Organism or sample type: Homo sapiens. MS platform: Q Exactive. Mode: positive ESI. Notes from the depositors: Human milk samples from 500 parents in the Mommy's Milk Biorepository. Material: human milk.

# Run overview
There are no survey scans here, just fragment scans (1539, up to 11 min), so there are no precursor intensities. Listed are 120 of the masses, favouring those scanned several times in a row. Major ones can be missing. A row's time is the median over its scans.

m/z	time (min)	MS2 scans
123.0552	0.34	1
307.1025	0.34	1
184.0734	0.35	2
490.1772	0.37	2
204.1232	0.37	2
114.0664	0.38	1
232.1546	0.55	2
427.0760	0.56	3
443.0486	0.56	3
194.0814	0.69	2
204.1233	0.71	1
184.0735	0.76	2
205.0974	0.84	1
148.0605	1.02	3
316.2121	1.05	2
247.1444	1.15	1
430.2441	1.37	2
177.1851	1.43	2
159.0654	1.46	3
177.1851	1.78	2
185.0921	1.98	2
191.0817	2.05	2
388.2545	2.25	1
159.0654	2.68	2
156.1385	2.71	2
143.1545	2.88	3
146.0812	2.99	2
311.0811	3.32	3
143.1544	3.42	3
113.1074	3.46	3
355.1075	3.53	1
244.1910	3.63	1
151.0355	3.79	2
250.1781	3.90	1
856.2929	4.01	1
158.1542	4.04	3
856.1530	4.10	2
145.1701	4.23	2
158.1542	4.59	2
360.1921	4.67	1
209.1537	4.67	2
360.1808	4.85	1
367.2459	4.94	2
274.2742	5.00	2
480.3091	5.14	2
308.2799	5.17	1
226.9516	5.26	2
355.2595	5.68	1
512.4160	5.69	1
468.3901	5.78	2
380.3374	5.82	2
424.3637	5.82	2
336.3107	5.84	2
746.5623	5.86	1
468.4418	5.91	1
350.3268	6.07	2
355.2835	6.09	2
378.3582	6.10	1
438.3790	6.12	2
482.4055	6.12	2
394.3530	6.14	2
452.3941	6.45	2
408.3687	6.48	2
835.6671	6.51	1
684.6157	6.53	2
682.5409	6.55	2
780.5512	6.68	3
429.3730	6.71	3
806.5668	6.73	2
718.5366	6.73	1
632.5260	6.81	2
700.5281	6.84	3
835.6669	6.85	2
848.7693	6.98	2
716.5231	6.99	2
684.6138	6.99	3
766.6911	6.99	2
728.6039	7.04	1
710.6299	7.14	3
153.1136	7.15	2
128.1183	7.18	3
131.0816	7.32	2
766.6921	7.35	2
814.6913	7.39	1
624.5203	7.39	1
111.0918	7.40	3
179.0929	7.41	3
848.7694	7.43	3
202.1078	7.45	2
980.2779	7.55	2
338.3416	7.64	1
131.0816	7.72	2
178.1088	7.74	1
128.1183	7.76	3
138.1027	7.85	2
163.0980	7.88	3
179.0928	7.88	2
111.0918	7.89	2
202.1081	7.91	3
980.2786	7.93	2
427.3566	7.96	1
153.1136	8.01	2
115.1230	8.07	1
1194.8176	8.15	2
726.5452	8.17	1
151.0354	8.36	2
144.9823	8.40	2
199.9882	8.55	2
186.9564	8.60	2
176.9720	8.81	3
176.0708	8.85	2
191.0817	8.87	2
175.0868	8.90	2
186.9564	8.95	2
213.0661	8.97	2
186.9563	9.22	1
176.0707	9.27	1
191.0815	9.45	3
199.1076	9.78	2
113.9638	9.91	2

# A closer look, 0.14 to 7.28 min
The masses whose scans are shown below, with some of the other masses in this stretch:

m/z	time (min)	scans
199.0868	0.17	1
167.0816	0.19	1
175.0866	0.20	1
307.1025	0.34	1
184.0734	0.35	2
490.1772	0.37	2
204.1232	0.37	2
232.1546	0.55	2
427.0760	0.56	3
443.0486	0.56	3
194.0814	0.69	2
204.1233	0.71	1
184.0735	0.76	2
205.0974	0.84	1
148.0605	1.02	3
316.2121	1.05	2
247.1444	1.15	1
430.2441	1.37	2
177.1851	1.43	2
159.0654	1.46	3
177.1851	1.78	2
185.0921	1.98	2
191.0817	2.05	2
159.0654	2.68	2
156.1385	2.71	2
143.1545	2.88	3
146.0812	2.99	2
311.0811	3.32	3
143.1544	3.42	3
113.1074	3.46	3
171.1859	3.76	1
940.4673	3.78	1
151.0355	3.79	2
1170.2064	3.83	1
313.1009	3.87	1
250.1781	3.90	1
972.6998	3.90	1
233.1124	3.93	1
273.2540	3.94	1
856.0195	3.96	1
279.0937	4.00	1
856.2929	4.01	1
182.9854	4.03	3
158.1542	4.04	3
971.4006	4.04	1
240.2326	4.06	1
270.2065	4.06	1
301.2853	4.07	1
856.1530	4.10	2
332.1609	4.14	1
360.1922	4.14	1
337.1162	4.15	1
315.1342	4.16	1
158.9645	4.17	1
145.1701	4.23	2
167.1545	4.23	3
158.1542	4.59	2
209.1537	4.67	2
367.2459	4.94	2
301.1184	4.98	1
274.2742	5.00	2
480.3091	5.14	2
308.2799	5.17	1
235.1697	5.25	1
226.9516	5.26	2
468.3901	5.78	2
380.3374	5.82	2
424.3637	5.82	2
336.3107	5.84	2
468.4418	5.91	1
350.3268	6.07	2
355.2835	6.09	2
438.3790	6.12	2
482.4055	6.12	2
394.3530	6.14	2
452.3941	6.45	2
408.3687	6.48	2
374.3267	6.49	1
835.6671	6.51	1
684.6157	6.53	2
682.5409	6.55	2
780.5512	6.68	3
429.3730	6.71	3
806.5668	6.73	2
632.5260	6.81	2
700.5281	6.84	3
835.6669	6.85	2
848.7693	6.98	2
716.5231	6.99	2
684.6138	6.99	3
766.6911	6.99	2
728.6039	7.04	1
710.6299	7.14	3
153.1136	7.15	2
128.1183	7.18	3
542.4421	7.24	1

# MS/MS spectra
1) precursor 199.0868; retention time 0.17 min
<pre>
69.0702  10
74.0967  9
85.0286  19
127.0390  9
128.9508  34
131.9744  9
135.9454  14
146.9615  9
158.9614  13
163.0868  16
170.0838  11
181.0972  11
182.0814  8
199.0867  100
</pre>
Low-mass fragments fit 69.0702 C5H9+. No formula scored well. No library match.

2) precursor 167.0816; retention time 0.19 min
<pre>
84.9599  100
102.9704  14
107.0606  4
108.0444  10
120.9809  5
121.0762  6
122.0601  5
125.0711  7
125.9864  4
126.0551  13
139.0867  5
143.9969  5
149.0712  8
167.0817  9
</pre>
Ion C8H11N2O2+, likely [M+H]+ of C8H10N2O2; structure open. Some main peaks are unassigned, so the spectrum may be mixed.

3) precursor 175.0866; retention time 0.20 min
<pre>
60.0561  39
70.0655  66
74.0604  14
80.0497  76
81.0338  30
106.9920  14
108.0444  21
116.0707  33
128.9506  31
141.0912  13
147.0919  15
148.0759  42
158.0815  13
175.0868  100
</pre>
Best ion formula, uncertain: C10H11N2O+.

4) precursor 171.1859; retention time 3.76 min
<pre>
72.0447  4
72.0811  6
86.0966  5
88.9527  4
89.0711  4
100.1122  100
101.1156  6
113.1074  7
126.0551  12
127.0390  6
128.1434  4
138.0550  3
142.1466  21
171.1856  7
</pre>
Ion C10H23N2+, likely [M+H]+ of C10H22N2; structure open.
Fragment ions:
  72.0811: C4H10N+ (C6H13N lost)
  86.0966: C5H12N+ (C5H11N lost)
  100.1122: C6H14N+ (C4H9N lost)
  113.1074: C6H13N2+ (C4H10 lost)
  171.1856: C10H23N2+ precursor

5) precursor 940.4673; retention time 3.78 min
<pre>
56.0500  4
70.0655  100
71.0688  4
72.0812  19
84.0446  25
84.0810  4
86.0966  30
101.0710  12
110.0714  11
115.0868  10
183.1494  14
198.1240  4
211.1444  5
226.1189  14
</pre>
Low-mass fragments fit 115.0868 C5H11N2O+, 110.0714 C5H8N3+, 101.0710 C4H9N2O+, 86.0966 C5H12N+, 84.0446 C4H6NO+, 72.0812 C4H10N+, 70.0655 C4H8N+. No formula scored well. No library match.

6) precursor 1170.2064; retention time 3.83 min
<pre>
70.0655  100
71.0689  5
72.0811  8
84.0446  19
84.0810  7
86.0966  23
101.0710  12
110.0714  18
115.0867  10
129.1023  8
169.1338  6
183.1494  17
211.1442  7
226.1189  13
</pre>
Low-mass fragments fit 169.1338 C9H17N2O+, 129.1023 C6H13N2O+, 115.0867 C5H11N2O+, 110.0714 C5H8N3+, 101.0710 C4H9N2O+, 86.0966 C5H12N+, 84.0810 C5H10N+, 84.0446 C4H6NO+, 72.0811 C4H10N+, 70.0655 C4H8N+. No formula scored well. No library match.

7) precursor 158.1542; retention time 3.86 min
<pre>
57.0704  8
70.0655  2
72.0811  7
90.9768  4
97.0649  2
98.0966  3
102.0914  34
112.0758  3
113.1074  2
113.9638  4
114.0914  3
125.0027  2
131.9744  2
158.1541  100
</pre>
Ion C9H20NO+, likely [M+H]+ of C9H19NO; structure open.
Structure candidates for C9H19NO [M+H]+, most likely first:
  11% N-(2-methylpropyl)pentanamide, CCCCC(=O)NCC(C)C
  8% 3-methyl-N-(2-methylpropyl)butanamide, CC(C)CNC(=O)CC(C)C
  4% N,N-dibutylformamide, CCCCN(C=O)CCCC
  77% other
Fragment ions:
  57.0704: C4H9+ (C5H11NO lost)
  70.0655: C4H8N+ (C5H12O lost)
  72.0811: C4H10N+ (C5H10O lost)
  98.0966: C6H12N+ (C3H8O lost)
  102.0914: C5H12NO+ (C4H8 lost)
  114.0914: C6H12NO+ (C3H8 lost)
  158.1541: C9H20NO+ precursor

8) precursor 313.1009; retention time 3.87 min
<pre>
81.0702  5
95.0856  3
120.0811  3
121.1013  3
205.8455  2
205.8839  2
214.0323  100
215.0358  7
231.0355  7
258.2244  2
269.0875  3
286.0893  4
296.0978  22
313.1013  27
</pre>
Best ion formula, uncertain: C17H17N2O2S+.
Fragment ions:
  81.0702: C6H9+
  214.0323: C12H8NOS+ (C5H9NO lost)
  296.0978: C17H16N2OS+•
  313.1013: C17H17N2O2S+ precursor

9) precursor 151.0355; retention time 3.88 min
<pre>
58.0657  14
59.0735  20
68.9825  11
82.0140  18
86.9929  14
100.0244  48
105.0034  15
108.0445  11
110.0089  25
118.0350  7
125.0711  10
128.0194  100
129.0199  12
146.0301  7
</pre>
Probably not a sample metabolite as such: magnesium adduct ion, MgC5H7N2O2+. This scan alone may not settle the call.

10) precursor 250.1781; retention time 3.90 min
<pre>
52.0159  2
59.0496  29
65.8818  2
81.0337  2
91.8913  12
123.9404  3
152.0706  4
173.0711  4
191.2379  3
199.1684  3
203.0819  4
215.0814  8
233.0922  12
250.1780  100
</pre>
Ion formula C13H25NNaO2+; adduct and structure open. Another ion of the same compound would help confirm this.

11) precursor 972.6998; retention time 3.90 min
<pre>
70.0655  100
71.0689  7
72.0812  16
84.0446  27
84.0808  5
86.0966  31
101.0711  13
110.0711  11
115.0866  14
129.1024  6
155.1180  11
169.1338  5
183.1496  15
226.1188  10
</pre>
Low-mass fragments fit 169.1338 C9H17N2O+, 155.1180 C8H15N2O+, 129.1024 C6H13N2O+, 115.0866 C5H11N2O+, 110.0711 C5H8N3+, 101.0711 C4H9N2O+, 86.0966 C5H12N+, 84.0808 C5H10N+, 84.0446 C4H6NO+, 72.0812 C4H10N+, 70.0655 C4H8N+. No formula scored well. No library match.

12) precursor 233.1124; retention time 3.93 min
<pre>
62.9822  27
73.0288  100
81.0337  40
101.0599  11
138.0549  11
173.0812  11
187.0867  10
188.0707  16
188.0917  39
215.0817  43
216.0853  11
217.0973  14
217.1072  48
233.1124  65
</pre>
Losses from the precursor: CH3NO to 188.0917. Low-mass fragments fit 173.0812 C8H13O4+, 101.0599 C5H9O2+, 81.0337 C5H5O+, 73.0288 C3H5O2+. No formula scored well. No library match.

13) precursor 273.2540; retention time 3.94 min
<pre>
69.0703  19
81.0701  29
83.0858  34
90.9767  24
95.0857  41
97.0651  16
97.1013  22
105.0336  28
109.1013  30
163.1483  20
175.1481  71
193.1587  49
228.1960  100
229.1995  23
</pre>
Losses from the precursor: C2H7N to 228.1960. Low-mass fragments fit 109.1013 C8H13+, 97.1013 C7H13+, 95.0857 C7H11+, 83.0858 C6H11+, 81.0701 C6H9+, 69.0703 C5H9+. Formula candidates: C15H33N2O2+, score 0.20. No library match.

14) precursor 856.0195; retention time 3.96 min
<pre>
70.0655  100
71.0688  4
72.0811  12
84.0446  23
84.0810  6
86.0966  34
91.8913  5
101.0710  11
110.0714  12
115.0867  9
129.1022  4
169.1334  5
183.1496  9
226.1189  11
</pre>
Low-mass fragments fit 115.0867 C5H11N2O+, 110.0714 C5H8N3+, 101.0710 C4H9N2O+, 86.0966 C5H12N+, 84.0810 C5H10N+, 84.0446 C4H6NO+, 72.0811 C4H10N+, 70.0655 C4H8N+. No formula scored well. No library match.

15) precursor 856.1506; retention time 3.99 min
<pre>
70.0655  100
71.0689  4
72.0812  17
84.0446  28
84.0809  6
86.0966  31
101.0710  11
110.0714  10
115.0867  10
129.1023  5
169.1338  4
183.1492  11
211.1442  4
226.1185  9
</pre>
Low-mass fragments fit 129.1023 C6H13N2O+, 115.0867 C5H11N2O+, 110.0714 C5H8N3+, 101.0710 C4H9N2O+, 86.0966 C5H12N+, 84.0809 C5H10N+, 84.0446 C4H6NO+, 72.0812 C4H10N+, 70.0655 C4H8N+. No formula scored well. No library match.

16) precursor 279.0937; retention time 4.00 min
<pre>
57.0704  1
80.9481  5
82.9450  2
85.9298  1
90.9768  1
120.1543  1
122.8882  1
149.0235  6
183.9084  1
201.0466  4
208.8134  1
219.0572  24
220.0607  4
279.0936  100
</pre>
Best ion formula, uncertain: C18H16OP+.

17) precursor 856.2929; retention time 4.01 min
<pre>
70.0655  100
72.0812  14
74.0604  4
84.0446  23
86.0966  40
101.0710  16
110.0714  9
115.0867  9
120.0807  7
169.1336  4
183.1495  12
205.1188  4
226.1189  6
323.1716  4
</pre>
Low-mass fragments fit 120.0807 C8H10N+, 115.0867 C5H11N2O+, 110.0714 C5H8N3+, 101.0710 C4H9N2O+, 86.0966 C5H12N+, 84.0446 C4H6NO+, 72.0812 C4H10N+, 70.0655 C4H8N+. No formula scored well. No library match.

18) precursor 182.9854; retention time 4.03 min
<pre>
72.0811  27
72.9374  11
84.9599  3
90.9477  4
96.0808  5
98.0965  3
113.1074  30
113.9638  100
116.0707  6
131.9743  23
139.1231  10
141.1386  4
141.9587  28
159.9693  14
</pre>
Reads as inorganic or metal-containing ion.

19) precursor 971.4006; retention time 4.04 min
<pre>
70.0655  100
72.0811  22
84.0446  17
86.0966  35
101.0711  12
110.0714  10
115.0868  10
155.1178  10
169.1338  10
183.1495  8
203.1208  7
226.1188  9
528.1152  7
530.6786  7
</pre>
Low-mass fragments fit 169.1338 C9H17N2O+, 155.1178 C8H15N2O+, 115.0868 C5H11N2O+, 110.0714 C5H8N3+, 101.0711 C4H9N2O+, 86.0966 C5H12N+, 84.0446 C4H6NO+, 72.0811 C4H10N+, 70.0655 C4H8N+. No formula scored well. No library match.

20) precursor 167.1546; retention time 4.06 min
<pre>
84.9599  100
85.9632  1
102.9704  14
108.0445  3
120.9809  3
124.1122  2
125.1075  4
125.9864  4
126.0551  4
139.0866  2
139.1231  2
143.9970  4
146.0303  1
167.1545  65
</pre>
Best ion formula, uncertain: C10H19N2+. Another ion of the same compound would help confirm this. Some main peaks are unassigned, so the spectrum may be mixed.

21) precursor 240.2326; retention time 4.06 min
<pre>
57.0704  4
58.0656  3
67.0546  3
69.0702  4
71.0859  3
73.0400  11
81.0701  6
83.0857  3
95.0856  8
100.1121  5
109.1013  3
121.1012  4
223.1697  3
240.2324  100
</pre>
Best ion formula, uncertain: C15H30NO+.
Fragment ions:
  57.0704: C4H9+ (C11H21NO lost)
  58.0656: C3H8N+ (C12H22O lost)
  67.0546: C5H7+ (C10H23NO lost)
  69.0702: C5H9+ (C10H21NO lost)
  71.0859: C5H11+ (C10H19NO lost)
  81.0701: C6H9+ (C9H21NO lost)
  83.0857: C6H11+ (C9H19NO lost)
  95.0856: C7H11+ (C8H19NO lost)
  100.1121: C6H14N+ (C9H16O lost)
  109.1013: C8H13+ (C7H17NO lost)
  121.1012: C9H13+
  240.2324: C15H30NO+ precursor

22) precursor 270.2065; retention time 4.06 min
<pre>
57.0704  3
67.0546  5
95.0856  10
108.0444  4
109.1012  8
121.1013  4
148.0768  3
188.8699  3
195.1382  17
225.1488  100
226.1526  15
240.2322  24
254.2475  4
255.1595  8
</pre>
Best ion formula, uncertain: C15H28NO3+.
Fragment ions:
  67.0546: C5H7+
  95.0856: C7H11+ (C8H17NO3 lost)
  109.1012: C8H13+ (C7H15NO3 lost)
  195.1382: C12H19O2+ (C3H9NO lost)
  225.1488: C13H21O3+ (C2H7N lost)

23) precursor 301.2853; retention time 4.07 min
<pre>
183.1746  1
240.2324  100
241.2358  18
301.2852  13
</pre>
[M+H]+ of C17H36N2O2; probably lauramidopropyl dimethylamine oxide, CCCCCCCCCCCC(=O)NCCC[N+](C)(C)[O-] or a near isomer. Class: Fatty Acyls.
Fragment ions:
  240.2324: C15H30NO+ (C2H7NO lost)
  301.2852: C17H37N2O2+ precursor

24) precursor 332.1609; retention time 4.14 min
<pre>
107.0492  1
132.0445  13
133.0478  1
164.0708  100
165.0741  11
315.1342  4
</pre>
[M+NH4]+ of C17H18N2O4, probably COC(=O)Nc1ccc(Cc2ccc(NC(=O)OC)cc2)cc1. Class: Benzene and substituted derivatives.
Structure candidates for C17H18N2O4 [M+NH4]+, most likely first:
  80% COC(=O)Nc1ccc(Cc2ccc(NC(=O)OC)cc2)cc1
  20% other
Fragment ions:
  132.0445: C8H6NO+
  164.0708: C9H10NO2+ (*Cc1ccc(NC(=O)OC)cc1)

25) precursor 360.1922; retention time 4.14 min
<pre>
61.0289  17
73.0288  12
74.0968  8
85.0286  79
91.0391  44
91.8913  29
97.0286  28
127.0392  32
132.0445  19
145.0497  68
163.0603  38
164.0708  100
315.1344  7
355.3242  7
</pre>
Formula candidates: C19H26N3O4+, score 0.62. The first would be C19H25N3O4 as [M+H]+. If C19H26N3O4+: assigned product ions: 315.1344 C17H19N2O4+, 164.0708 C9H10NO2+, 145.0497 C6H9O4+, 132.0445 C8H6NO+, 127.0392 C6H7O3+, 97.0286 C5H5O2+, 91.0391 C3H7O3+, 85.0286 C4H5O2+, 74.0968 C4H12N+, 73.0288 C3H5O2+, 61.0289 C2H5O2+. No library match.

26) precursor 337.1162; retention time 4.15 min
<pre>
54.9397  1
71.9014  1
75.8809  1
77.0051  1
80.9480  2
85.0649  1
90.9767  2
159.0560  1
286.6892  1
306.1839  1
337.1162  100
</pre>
Elutes with scan 24, and together they fit one molecule, C17H18N2O4, as [M+NH4]+ there and [M+Na]+ here. So this ion is probably C17H18N2NaO4+.

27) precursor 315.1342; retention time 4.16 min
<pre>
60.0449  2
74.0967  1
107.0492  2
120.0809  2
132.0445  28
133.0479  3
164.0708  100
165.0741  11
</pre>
Appears at about the same time as scan 24, and the two masses fit one molecule, C17H18N2O4, as [M+NH4]+ there and [M+H]+ here. [M+H]+ of C17H18N2O4, probably COC(=O)Nc1ccc(Cc2ccc(NC(=O)OC)cc2)cc1.
Structure candidates for C17H18N2O4 [M+H]+, most likely first:
  74% COC(=O)Nc1ccc(Cc2ccc(NC(=O)OC)cc2)cc1
  26% other
Fragment ions:
  132.0445: C8H6NO+ (C9H13NO3 lost)
  164.0708: C9H10NO2+ (*Cc1ccc(NC(=O)OC)cc1)

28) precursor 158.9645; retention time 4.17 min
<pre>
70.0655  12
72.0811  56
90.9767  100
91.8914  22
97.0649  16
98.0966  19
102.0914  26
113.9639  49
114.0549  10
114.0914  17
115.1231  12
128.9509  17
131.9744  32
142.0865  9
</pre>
Reads as salt cluster ion. This scan alone may not settle the call.

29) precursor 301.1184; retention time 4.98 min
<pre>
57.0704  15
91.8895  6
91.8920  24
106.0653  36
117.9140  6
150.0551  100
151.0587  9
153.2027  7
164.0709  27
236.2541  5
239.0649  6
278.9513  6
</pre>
Ion C16H17N2O4+, likely [M+H]+ of C16H16N2O4; structure open.
Structure candidates for C16H16N2O4 [M+H]+, most likely first:
  12% COC(=O)Nc1ccc(Cc2ccc(NC(=O)O)cc2)cc1 (in silico)
  88% other
Fragment ions:
  57.0704: C4H9+
  106.0653: C7H8N+ (C9H9NO4 lost)
  150.0551: C8H8NO2+ (C8H9NO2 lost)
  164.0709: C9H10NO2+ (C7H7NO2 lost)

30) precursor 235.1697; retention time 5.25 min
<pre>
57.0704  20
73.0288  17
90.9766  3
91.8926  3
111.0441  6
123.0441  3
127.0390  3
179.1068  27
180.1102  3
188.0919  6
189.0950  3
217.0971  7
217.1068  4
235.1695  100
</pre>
Ion formula C15H23O2+; adduct and structure open.
Structure candidates for C15H22O2 [M+H]+, most likely first:
  26% 3,5-Ditert-butyl-4-hydroxybenzaldehyde, CC(C)(C)c1cc(C=O)cc(C(C)(C)C)c1O
  17% Petasol, C=C(C)C1CC2(C)C(=CC1=O)CCC(O)C2C
  8% 3,5-Di-tert-butylsalicylaldehyde, CC(C)(C)c1cc(C=O)c(O)c(C(C)(C)C)c1
  49% other
Fragment ions:
  57.0704: C4H9+ (C11H14O2 lost)
  73.0288: C3H5O2+ (C12H18 lost)
  111.0441: C6H7O2+ (C9H16 lost)
  123.0441: C7H7O2+ (C8H16 lost)
  179.1068: C11H15O2+ (C4H8 lost)
  235.1695: C15H23O2+ precursor

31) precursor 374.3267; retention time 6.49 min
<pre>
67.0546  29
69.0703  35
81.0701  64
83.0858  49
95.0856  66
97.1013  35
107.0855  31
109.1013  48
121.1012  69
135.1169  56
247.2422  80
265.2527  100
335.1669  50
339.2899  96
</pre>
Ion formula C21H44NO4+; adduct and structure open. Class: Glycerolipids.
Fragment ions:
  67.0546: C5H7+
  69.0703: C5H9+
  81.0701: C6H9+
  83.0858: C6H11+
  95.0856: C7H11+
  97.1013: C7H13+
  107.0855: C8H11+
  109.1013: C8H13+
  121.1012: C9H13+
  135.1169: C10H15+
  247.2422: C18H31+
  265.2527: C18H33O+
  339.2899: C21H39O3+ (H2O + NH3 lost)

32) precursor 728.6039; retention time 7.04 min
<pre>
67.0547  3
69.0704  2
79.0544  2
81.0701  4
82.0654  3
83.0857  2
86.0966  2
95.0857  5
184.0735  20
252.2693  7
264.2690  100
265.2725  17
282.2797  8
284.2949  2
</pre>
HexCer 18:1;O2/18:0, C42H81NO8, [M+H]+; hexosylceramide by its class-specific fragments.
Fragment ions:
  81.0701: C6H9+
  95.0857: C7H11+
  252.2693: C17H34N+
  264.2690: C18H34N+
  282.2797: C18H36NO+

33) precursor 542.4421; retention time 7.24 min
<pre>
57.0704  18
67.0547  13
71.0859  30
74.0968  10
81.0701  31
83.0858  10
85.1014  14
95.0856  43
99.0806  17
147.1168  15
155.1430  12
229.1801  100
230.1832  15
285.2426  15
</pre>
Ion formula C31H60NO6+; adduct and structure open. Class: Glycerolipids.
Fragment ions:
  57.0704: C4H9+
  67.0547: C5H7+
  71.0859: C5H11+
  81.0701: C6H9+
  83.0858: C6H11+
  85.1014: C6H13+
  95.0856: C7H11+
  99.0806: C6H11O+
  147.1168: C11H15+
  155.1430: C10H19O+
  229.1801: C13H25O3+
  285.2426: C17H33O3+

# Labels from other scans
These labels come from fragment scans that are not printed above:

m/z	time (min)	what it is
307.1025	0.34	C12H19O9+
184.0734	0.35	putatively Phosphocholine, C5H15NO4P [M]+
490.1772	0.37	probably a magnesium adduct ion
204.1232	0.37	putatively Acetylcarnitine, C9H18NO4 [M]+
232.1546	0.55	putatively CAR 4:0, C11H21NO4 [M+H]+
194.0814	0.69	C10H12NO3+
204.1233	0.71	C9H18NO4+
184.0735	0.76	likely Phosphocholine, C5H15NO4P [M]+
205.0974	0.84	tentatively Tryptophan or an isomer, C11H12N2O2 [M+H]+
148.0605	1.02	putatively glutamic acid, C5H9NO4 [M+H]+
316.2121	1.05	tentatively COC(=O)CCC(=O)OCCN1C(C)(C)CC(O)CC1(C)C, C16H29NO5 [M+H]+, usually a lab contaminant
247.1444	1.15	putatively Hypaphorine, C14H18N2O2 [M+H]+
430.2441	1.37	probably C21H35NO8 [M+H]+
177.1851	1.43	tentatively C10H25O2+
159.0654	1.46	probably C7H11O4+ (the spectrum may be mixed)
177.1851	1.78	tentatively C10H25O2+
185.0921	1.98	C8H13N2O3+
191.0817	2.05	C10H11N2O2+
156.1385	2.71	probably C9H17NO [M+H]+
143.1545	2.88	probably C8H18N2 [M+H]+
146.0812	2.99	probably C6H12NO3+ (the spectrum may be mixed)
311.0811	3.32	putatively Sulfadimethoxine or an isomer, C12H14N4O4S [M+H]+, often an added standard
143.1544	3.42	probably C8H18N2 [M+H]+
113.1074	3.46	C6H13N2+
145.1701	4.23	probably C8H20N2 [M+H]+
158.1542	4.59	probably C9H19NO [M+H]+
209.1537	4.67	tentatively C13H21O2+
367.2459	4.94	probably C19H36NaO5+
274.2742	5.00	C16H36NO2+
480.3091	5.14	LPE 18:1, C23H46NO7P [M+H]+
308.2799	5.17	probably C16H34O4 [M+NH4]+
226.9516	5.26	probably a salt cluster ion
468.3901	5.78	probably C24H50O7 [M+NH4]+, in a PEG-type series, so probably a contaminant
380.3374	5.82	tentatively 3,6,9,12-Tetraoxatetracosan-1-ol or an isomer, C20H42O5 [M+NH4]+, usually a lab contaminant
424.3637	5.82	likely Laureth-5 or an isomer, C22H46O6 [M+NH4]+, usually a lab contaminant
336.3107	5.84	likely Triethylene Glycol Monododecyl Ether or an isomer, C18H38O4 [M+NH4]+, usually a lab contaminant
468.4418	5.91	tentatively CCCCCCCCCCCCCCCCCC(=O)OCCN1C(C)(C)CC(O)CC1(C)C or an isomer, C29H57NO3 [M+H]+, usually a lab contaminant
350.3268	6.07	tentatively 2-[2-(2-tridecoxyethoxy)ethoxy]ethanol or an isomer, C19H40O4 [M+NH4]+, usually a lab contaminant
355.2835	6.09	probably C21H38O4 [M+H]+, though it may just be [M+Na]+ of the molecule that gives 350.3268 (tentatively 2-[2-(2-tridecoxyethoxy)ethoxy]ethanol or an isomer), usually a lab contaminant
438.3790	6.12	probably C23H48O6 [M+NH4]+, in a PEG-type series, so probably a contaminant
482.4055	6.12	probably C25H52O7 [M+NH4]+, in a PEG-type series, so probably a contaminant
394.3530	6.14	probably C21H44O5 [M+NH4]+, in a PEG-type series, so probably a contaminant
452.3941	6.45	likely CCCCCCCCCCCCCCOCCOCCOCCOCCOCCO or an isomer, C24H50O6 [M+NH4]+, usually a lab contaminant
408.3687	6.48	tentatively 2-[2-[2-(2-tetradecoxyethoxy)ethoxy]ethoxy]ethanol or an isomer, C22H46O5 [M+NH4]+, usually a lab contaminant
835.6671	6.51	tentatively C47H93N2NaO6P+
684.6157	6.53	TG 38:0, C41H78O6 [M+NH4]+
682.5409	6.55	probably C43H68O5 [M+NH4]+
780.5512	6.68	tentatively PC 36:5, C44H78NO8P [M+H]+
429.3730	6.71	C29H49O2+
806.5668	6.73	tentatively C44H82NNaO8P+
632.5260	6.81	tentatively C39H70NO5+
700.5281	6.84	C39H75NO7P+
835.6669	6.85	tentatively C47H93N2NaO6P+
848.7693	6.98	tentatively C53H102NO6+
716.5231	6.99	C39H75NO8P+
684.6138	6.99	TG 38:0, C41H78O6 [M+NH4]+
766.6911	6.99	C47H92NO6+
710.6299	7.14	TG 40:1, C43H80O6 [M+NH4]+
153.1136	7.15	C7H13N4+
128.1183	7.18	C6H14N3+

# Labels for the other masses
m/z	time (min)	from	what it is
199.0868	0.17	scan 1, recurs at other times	unknown (perhaps background, or a peak's tail)
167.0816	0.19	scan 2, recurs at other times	probably C8H10N2O2 [M+H]+ (the spectrum may be mixed) (perhaps background, or a peak's tail)
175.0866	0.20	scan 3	tentatively C10H11N2O+
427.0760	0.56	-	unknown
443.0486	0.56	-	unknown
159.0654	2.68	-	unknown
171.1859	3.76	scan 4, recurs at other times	probably C10H22N2 [M+H]+ (perhaps background, or a peak's tail)
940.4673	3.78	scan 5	unknown
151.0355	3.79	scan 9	probably a magnesium adduct ion
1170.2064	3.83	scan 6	unknown
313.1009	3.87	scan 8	tentatively C17H17N2O2S+
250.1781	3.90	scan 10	probably C13H25NNaO2+
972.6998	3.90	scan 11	unknown
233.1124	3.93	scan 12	unknown
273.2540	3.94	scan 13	unknown
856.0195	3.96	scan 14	unknown
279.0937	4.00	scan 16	tentatively C18H16OP+
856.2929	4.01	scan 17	unknown
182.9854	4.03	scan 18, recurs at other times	probably an inorganic or metal-containing ion (perhaps background, or a peak's tail)
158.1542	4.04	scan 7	probably C9H19NO [M+H]+
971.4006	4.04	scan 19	unknown
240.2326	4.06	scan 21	tentatively C15H30NO+
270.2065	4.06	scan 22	tentatively C15H28NO3+
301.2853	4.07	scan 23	likely lauramidopropyl dimethylamine oxide or an isomer, C17H36N2O2 [M+H]+, usually a lab contaminant
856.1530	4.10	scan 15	unknown
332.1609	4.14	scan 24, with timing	probably [M+NH4]+ of the molecule that gives 315.1342 (likely COC(=O)Nc1ccc(Cc2ccc(NC(=O)OC)cc2)cc1), usually a lab contaminant
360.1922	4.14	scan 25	unknown
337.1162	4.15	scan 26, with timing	probably [M+Na]+ of the molecule that gives 315.1342 (likely COC(=O)Nc1ccc(Cc2ccc(NC(=O)OC)cc2)cc1), usually a lab contaminant
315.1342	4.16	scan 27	likely COC(=O)Nc1ccc(Cc2ccc(NC(=O)OC)cc2)cc1, C17H18N2O4 [M+H]+, usually a lab contaminant
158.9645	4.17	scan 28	probably a salt cluster ion
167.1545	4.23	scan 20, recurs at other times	tentatively C10H19N2+ (the spectrum may be mixed) (perhaps background, or a peak's tail)
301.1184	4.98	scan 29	probably C16H16N2O4 [M+H]+
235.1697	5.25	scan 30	C15H23O2+
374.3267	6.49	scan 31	C21H44NO4+
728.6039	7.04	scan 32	HexCer 18:1;O2/18:0, C42H81NO8 [M+H]+
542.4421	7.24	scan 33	C31H60NO6+

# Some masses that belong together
- At 4.16 min, 3 masses probably come from one molecule, likely COC(=O)Nc1ccc(Cc2ccc(NC(=O)OC)cc2)cc1 (C17H18N2O4), usually a lab contaminant: 315.1342 [M+H]+, 337.1162 [M+Na]+ and 332.1609 [M+NH4]+.